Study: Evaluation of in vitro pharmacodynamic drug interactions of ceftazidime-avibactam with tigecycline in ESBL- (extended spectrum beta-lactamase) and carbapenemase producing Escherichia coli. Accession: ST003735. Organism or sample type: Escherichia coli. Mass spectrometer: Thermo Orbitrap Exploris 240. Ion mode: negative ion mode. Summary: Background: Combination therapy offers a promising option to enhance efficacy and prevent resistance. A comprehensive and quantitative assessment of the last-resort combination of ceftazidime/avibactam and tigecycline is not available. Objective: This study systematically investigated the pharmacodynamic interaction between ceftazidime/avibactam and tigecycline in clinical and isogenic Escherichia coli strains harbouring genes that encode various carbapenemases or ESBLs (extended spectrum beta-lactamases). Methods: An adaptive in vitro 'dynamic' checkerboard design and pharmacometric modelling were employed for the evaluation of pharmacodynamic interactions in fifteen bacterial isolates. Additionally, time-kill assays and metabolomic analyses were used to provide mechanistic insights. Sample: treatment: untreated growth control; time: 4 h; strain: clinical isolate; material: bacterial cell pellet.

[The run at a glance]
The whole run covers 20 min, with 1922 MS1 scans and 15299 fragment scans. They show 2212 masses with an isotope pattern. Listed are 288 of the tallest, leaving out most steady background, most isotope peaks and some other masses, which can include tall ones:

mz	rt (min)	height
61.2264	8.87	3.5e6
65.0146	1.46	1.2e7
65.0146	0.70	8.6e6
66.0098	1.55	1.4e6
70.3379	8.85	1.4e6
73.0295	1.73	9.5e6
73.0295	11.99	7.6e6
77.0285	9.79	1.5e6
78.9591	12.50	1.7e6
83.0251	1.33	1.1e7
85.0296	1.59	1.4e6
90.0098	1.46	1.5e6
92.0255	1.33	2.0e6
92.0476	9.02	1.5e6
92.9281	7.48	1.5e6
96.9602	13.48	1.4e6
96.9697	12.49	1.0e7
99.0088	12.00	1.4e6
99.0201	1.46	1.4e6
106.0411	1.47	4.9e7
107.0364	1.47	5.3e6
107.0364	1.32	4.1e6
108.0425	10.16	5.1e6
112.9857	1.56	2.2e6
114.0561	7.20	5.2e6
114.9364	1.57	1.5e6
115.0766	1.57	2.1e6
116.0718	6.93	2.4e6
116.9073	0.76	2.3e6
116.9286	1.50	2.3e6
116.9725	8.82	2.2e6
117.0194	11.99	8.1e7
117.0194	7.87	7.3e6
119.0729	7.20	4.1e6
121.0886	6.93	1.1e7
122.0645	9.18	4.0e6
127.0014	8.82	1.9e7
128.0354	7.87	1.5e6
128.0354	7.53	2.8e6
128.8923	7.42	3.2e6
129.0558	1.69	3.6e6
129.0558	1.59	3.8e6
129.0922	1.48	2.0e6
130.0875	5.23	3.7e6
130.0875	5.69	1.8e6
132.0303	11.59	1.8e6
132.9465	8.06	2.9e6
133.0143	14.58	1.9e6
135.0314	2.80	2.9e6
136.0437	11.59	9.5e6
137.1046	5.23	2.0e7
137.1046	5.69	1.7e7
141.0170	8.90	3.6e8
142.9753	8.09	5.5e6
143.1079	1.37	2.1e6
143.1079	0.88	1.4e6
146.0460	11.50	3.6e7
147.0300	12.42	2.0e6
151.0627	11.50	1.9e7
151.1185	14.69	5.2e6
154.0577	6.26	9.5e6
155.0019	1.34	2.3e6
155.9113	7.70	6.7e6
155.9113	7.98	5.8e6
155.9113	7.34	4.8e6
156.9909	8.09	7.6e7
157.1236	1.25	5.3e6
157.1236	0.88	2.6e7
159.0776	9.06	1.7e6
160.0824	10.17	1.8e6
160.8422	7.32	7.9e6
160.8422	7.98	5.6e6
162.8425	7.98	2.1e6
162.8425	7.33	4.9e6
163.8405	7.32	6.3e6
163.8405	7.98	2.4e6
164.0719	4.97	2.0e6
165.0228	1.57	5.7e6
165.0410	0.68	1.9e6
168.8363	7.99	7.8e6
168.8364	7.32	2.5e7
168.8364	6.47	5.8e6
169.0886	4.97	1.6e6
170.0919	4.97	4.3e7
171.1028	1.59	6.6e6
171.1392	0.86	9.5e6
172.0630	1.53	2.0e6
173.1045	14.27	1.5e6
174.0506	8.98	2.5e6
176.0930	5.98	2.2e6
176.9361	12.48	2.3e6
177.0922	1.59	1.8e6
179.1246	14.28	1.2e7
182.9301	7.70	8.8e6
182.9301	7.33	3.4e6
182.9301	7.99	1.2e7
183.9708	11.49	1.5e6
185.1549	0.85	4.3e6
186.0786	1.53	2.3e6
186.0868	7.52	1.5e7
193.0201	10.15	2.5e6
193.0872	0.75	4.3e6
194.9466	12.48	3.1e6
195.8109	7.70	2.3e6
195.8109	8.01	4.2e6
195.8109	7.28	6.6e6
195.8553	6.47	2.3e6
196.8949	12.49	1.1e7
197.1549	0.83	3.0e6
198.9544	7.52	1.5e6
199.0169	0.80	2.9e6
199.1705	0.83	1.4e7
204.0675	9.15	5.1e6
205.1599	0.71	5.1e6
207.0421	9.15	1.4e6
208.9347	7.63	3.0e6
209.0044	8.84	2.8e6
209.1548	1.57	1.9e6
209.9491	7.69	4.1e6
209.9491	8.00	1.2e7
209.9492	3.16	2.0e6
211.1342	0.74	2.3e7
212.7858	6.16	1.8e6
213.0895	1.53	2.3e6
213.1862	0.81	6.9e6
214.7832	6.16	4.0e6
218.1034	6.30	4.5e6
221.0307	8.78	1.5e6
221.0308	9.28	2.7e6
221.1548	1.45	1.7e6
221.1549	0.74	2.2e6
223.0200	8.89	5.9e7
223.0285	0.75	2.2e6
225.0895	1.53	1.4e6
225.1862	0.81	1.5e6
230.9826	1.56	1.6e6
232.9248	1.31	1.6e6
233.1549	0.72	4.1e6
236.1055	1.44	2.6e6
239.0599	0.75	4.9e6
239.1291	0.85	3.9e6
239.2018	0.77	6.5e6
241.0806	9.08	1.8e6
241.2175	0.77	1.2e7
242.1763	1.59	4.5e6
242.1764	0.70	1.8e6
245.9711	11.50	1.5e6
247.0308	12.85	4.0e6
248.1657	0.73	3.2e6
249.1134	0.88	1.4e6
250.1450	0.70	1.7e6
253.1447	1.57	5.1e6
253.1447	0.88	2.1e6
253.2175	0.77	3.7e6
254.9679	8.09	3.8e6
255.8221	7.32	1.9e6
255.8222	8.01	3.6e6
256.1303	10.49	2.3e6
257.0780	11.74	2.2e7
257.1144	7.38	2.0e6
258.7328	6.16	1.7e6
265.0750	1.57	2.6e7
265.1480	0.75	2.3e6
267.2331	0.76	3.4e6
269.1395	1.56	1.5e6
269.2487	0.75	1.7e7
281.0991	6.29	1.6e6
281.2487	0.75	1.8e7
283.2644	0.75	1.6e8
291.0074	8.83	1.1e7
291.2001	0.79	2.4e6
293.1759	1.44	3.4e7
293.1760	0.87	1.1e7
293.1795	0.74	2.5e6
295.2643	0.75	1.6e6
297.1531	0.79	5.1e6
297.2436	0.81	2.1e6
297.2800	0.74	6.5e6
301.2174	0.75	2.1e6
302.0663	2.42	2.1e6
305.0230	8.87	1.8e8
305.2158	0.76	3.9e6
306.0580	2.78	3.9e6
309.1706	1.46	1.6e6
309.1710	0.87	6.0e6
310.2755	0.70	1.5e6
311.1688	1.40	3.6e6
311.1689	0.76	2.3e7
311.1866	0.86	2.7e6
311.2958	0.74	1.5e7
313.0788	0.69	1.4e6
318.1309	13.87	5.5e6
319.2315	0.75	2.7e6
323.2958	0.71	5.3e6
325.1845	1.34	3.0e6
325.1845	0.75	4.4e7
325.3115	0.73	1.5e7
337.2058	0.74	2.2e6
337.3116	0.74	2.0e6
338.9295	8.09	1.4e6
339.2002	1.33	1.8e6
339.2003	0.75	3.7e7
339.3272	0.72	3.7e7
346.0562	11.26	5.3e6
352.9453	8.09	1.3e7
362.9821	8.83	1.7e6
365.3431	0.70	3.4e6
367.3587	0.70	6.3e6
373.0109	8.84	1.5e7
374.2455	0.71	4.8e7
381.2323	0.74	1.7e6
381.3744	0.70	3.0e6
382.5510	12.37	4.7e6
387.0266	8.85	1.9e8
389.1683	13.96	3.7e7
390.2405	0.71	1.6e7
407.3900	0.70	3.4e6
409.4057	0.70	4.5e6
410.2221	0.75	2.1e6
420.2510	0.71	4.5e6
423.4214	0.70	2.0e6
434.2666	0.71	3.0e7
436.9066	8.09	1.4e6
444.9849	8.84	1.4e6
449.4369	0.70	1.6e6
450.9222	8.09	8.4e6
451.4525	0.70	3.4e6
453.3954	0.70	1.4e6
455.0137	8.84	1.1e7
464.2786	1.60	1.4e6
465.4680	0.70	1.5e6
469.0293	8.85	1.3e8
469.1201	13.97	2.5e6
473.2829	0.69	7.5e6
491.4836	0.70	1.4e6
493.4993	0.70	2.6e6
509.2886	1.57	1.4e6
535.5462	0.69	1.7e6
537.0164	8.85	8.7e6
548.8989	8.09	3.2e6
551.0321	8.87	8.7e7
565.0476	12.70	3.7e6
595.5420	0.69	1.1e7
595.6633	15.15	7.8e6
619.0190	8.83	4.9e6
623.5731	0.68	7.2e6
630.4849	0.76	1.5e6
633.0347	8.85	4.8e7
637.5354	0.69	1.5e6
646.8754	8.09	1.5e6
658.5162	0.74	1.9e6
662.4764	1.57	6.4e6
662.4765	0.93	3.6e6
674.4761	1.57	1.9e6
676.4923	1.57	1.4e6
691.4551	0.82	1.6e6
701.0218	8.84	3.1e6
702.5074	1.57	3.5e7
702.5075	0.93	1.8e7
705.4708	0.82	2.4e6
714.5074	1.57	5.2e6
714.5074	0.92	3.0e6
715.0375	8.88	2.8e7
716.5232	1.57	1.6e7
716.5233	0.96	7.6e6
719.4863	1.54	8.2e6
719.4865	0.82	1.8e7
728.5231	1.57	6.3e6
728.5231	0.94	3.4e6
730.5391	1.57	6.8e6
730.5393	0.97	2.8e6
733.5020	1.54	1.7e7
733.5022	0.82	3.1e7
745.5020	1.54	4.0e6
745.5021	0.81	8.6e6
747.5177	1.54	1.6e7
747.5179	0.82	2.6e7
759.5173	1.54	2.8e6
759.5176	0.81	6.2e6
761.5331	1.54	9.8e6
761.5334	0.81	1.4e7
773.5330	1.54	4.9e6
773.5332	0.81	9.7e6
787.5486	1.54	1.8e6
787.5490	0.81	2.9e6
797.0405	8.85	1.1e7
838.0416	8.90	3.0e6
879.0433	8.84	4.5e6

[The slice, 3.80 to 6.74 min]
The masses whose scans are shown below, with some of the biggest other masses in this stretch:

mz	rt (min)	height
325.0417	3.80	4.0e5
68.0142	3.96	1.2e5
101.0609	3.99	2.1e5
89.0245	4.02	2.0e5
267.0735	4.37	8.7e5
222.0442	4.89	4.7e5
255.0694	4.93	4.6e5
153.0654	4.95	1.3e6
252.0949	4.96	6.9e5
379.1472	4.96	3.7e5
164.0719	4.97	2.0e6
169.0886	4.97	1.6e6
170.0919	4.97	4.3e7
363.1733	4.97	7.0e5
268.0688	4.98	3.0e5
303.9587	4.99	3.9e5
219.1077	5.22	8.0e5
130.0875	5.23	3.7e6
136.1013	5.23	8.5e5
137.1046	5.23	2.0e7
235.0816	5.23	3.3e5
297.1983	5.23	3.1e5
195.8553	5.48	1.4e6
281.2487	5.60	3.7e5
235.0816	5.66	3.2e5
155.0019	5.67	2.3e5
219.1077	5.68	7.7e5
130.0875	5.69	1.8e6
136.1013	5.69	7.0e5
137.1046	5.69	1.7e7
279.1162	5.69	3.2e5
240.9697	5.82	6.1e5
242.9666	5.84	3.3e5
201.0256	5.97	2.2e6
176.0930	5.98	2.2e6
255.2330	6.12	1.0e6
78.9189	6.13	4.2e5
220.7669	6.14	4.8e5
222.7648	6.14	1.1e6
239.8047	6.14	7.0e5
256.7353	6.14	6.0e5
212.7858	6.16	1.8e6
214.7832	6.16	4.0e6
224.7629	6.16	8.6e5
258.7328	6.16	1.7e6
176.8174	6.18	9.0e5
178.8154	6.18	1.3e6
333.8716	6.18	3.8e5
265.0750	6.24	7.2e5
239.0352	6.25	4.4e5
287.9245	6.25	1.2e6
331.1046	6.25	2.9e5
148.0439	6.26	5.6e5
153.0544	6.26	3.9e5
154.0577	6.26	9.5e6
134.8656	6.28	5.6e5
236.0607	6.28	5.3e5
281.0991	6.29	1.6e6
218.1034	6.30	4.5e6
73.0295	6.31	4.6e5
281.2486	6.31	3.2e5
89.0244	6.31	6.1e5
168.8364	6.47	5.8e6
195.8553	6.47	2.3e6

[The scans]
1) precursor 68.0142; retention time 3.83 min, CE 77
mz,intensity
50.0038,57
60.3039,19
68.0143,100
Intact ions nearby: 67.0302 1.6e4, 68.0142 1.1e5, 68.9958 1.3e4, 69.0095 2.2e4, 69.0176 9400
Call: Likely formula C3H3NO ([M-H]-, ion C3H2NO-). A better scan would help confirm this. Estimated probability 0.83.
Peaks:
- 68.0143 = precursor
- 50.0038 = C3N-
Structure candidates for C3H3NO [M-H]-, most likely first:
- 2-aminocycloprop-2-en-1-one, Nc1cc1=O 14%
- Propiolamide, C#CC(N)=O 8%
- 2-hydroxyprop-2-enenitrile, C=C(O)C#N 6%
- something else 72%

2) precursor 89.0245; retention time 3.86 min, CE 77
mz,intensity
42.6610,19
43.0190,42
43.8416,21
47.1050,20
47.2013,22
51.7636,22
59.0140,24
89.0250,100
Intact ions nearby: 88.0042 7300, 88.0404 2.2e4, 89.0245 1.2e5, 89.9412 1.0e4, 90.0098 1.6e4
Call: Ion formula C3H5O3-; adduct and structure open.

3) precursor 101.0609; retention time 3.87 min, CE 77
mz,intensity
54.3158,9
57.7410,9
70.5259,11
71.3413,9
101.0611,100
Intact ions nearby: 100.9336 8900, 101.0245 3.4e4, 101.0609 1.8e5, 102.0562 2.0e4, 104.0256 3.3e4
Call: Ion formula C5H9O2-; adduct and structure open. A better scan would help confirm this.

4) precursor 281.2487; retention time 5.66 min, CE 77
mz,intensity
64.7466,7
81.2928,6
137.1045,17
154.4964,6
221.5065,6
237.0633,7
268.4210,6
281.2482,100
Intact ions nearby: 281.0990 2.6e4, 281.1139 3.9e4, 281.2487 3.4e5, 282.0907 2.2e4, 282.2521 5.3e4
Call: Tentative composition C18H33O2-. A better scan would help confirm this.

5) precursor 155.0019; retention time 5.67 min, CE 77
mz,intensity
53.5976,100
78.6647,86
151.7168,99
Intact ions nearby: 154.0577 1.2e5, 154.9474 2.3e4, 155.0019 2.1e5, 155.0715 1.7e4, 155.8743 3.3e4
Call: Tentative composition C3H7O5S-. Another ion of the same compound would help confirm this. Much of the strong signal is not assigned to this ion.

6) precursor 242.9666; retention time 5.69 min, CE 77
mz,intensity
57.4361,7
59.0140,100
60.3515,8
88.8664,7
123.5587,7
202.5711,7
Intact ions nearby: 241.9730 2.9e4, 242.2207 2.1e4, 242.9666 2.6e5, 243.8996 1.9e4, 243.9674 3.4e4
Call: Tentative composition C9H8BrO3-. A better scan would help confirm this. Estimated probability 0.70.
Peaks:
- 59.0140 = C2H3O2-

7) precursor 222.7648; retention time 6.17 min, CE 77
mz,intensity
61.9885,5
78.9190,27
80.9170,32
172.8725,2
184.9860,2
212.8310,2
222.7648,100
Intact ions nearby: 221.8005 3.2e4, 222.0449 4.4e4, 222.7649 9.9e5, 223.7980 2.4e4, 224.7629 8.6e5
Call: Likely inorganic or metal-containing ion. A better scan would help confirm this. Estimated probability 0.78.

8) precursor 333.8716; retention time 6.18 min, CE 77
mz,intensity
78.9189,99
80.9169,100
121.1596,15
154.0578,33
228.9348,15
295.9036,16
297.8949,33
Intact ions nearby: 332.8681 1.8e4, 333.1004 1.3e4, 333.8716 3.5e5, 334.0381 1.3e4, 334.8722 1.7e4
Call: Likely inorganic or metal-containing ion. Estimated probability 0.80.

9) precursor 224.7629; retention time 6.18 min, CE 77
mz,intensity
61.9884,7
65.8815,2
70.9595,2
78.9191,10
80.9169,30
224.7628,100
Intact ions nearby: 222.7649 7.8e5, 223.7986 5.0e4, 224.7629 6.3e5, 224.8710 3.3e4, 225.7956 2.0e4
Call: Likely inorganic or metal-containing ion. Estimated probability 0.80.

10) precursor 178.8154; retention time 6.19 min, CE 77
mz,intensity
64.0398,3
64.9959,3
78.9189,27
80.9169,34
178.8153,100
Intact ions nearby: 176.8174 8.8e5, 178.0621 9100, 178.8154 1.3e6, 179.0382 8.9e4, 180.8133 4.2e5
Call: Likely inorganic or metal-containing ion. Estimated probability 0.65.

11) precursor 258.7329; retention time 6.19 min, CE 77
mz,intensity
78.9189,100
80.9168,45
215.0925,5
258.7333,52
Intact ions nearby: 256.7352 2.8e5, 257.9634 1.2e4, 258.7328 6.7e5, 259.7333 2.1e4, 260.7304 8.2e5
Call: Likely inorganic or metal-containing ion. A better scan would help confirm this. Estimated probability 0.78.

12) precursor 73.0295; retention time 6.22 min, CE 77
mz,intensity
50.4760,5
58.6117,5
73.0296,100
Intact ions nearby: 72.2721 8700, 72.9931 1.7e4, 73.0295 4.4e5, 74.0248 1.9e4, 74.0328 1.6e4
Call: Ion formula C3H5O2-; adduct and structure open. A better scan would help confirm this.

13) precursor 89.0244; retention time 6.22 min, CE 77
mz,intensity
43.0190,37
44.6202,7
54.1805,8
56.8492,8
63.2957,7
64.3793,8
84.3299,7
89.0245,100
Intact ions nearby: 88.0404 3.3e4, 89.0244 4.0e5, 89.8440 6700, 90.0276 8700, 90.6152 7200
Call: Ion formula C3H5O3-; adduct and structure open. A better scan would help confirm this.

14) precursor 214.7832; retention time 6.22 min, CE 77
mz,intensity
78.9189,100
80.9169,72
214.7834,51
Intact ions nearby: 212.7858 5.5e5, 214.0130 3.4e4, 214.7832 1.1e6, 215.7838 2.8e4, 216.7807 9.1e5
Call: Likely inorganic or metal-containing ion. A better scan would help confirm this. Estimated probability 0.78.

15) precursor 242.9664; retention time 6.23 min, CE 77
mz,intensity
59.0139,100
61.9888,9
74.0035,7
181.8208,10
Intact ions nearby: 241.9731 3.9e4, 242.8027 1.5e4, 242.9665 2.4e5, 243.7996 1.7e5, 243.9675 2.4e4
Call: Likely formula C9H9BrO3 ([M-H]-, ion C9H8BrO3-). A better scan would help confirm this. Estimated probability 0.82.
Peaks:
- 59.0139 = C2H3O2-
Structure candidates for C9H9BrO3 [M-H]-, most likely first:
- (3-bromo-4-hydroxyphenyl)methyl acetate, CC(=O)OCc1ccc(O)c(Br)c1 11%
- (3-bromo-2-hydroxyphenyl)methyl acetate, CC(=O)OCc1cccc(Br)c1O 3%
- something else 86%

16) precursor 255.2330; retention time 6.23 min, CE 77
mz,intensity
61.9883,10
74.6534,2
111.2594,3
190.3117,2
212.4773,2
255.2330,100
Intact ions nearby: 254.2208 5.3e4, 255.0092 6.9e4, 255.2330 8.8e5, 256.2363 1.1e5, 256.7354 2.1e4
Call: Ion formula C16H31O2-; adduct and structure open. A better scan would help confirm this.

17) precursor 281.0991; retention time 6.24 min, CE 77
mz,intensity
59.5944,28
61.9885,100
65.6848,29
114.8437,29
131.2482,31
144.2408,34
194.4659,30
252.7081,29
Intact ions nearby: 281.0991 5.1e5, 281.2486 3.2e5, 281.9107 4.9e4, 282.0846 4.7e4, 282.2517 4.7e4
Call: Tentative composition C9H17N2O8-.

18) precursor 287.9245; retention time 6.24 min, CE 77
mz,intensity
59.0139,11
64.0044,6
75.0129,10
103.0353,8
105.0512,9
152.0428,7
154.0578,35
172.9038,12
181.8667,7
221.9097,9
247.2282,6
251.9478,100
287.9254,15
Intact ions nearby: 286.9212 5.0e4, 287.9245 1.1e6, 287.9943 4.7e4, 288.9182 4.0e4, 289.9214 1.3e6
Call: Neutral losses: HCl to 251.9478. Formula: undetermined. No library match.

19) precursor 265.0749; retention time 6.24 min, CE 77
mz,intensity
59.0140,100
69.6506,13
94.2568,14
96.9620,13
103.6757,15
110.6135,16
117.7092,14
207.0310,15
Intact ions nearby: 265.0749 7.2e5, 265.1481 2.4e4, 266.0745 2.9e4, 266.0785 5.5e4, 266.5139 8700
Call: Tentative composition C10H17O6S-. Much of the strong signal is not assigned to this ion.

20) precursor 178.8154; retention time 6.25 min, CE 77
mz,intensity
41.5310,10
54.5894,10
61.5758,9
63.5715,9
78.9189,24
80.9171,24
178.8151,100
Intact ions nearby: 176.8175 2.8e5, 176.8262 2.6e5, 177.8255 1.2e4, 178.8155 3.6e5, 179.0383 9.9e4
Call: Likely inorganic or metal-containing ion. A better scan would help confirm this. Estimated probability 0.74.

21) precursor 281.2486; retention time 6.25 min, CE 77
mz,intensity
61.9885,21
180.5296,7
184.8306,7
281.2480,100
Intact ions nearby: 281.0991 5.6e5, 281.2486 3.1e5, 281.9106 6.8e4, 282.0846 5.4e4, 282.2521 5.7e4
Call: Ion formula C18H33O2-; adduct and structure open. A better scan would help confirm this. The spectrum may be mixed.

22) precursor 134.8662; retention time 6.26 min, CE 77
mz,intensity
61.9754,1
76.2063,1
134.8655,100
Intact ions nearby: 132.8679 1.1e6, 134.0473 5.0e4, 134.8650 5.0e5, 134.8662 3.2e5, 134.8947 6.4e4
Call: Likely inorganic or metal-containing ion. A better scan would help confirm this. Estimated probability 0.78.

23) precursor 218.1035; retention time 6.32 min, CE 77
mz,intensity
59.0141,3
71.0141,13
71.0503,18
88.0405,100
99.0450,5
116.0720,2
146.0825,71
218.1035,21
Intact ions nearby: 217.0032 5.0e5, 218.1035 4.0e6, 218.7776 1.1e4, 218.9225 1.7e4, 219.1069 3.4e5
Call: [M-H]- of pantothenic acid (C9H17NO5); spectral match. CC(C)(CO)C(O)C(=O)NCCC(=O)O Isomers are not excluded. Class: Organic oxygen compounds > Organooxygen compounds.
Peaks:
- 218.1035 = precursor
- 146.0825 = C6H12NO3- (piece *NC(=O)C(O)C(C)(C)CO)
- 116.0720 = C5H10NO2-
- 99.0450 = C5H7O2-
- 88.0405 = C3H6NO2-
- 71.0503 = C4H7O- (piece *C(C)(C)CO)
- 71.0141 = C3H3O2-
- 59.0141 = C2H3O2- acetate or sugar cross-ring ion

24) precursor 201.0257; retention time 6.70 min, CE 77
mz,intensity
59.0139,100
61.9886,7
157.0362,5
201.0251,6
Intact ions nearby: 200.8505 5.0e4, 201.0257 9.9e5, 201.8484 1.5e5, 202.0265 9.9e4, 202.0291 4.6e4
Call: Ranked ion formulas (unconfirmed): C5H13O4S2- 0.16. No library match.

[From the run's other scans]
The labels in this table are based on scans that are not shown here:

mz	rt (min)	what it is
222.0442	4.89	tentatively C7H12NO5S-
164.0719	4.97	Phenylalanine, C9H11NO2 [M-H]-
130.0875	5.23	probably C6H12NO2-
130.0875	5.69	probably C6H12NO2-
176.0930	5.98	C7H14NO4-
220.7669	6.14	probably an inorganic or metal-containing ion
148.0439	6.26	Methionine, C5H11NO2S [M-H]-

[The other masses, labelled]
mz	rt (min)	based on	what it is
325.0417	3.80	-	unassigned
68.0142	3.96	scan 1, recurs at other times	probably C3H3NO [M-H]- (perhaps background, or a peak's tail)
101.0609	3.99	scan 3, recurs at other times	probably C5H9O2- (perhaps background, or a peak's tail)
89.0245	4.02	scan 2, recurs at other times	probably C3H5O3- (perhaps background, or a peak's tail)
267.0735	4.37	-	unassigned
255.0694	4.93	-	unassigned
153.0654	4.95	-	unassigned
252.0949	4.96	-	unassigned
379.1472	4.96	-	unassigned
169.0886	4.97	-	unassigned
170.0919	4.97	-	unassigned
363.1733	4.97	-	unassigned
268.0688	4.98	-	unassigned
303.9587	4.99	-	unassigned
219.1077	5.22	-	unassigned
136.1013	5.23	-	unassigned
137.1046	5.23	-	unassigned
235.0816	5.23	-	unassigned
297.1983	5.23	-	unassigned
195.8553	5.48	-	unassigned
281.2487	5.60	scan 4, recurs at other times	tentatively C18H33O2- (perhaps background, or a peak's tail)
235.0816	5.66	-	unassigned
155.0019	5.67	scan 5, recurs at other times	tentatively C3H7O5S- (the spectrum may be mixed) (perhaps background, or a peak's tail)
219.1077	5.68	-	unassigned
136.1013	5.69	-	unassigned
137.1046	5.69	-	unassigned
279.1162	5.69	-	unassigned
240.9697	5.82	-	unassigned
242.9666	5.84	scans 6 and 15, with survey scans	probably an isotope peak of 240.9697, and not the ion that its scan alone suggests
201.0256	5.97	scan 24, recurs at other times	unassigned (perhaps background, or a peak's tail)
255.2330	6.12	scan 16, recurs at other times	probably C16H31O2- (perhaps background, or a peak's tail)
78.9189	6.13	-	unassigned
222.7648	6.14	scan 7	probably an inorganic or metal-containing ion
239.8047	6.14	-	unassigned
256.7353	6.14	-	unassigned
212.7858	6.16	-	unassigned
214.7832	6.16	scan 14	probably an inorganic or metal-containing ion
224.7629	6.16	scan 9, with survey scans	probably an isotope peak of 222.7648
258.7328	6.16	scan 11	probably an inorganic or metal-containing ion
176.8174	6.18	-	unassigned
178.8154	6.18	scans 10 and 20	probably an inorganic or metal-containing ion
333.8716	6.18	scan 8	probably an inorganic or metal-containing ion
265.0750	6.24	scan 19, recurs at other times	tentatively C10H17O6S- (the spectrum may be mixed) (perhaps background, or a peak's tail)
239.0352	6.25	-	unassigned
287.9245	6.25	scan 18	unassigned
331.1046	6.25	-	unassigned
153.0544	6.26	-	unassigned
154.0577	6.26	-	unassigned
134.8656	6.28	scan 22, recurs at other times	probably an inorganic or metal-containing ion (perhaps background, or a peak's tail)
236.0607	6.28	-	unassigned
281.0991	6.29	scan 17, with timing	probably [M+NO3]- of the molecule that gives 218.1034 (putatively pantothenic acid)
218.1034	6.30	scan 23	putatively pantothenic acid, C9H17NO5 [M-H]-
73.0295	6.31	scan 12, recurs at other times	probably C3H5O2- (perhaps background, or a peak's tail)
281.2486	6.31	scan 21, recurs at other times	probably C18H33O2- (the spectrum may be mixed) (perhaps background, or a peak's tail)
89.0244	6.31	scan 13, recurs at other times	probably C3H5O3- (perhaps background, or a peak's tail)
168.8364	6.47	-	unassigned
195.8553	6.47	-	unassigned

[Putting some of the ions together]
- At 6.30 min, 2 masses probably come from one molecule, putatively pantothenic acid (C9H17NO5): 218.1034 [M-H]- and 281.0991 [M+NO3]-.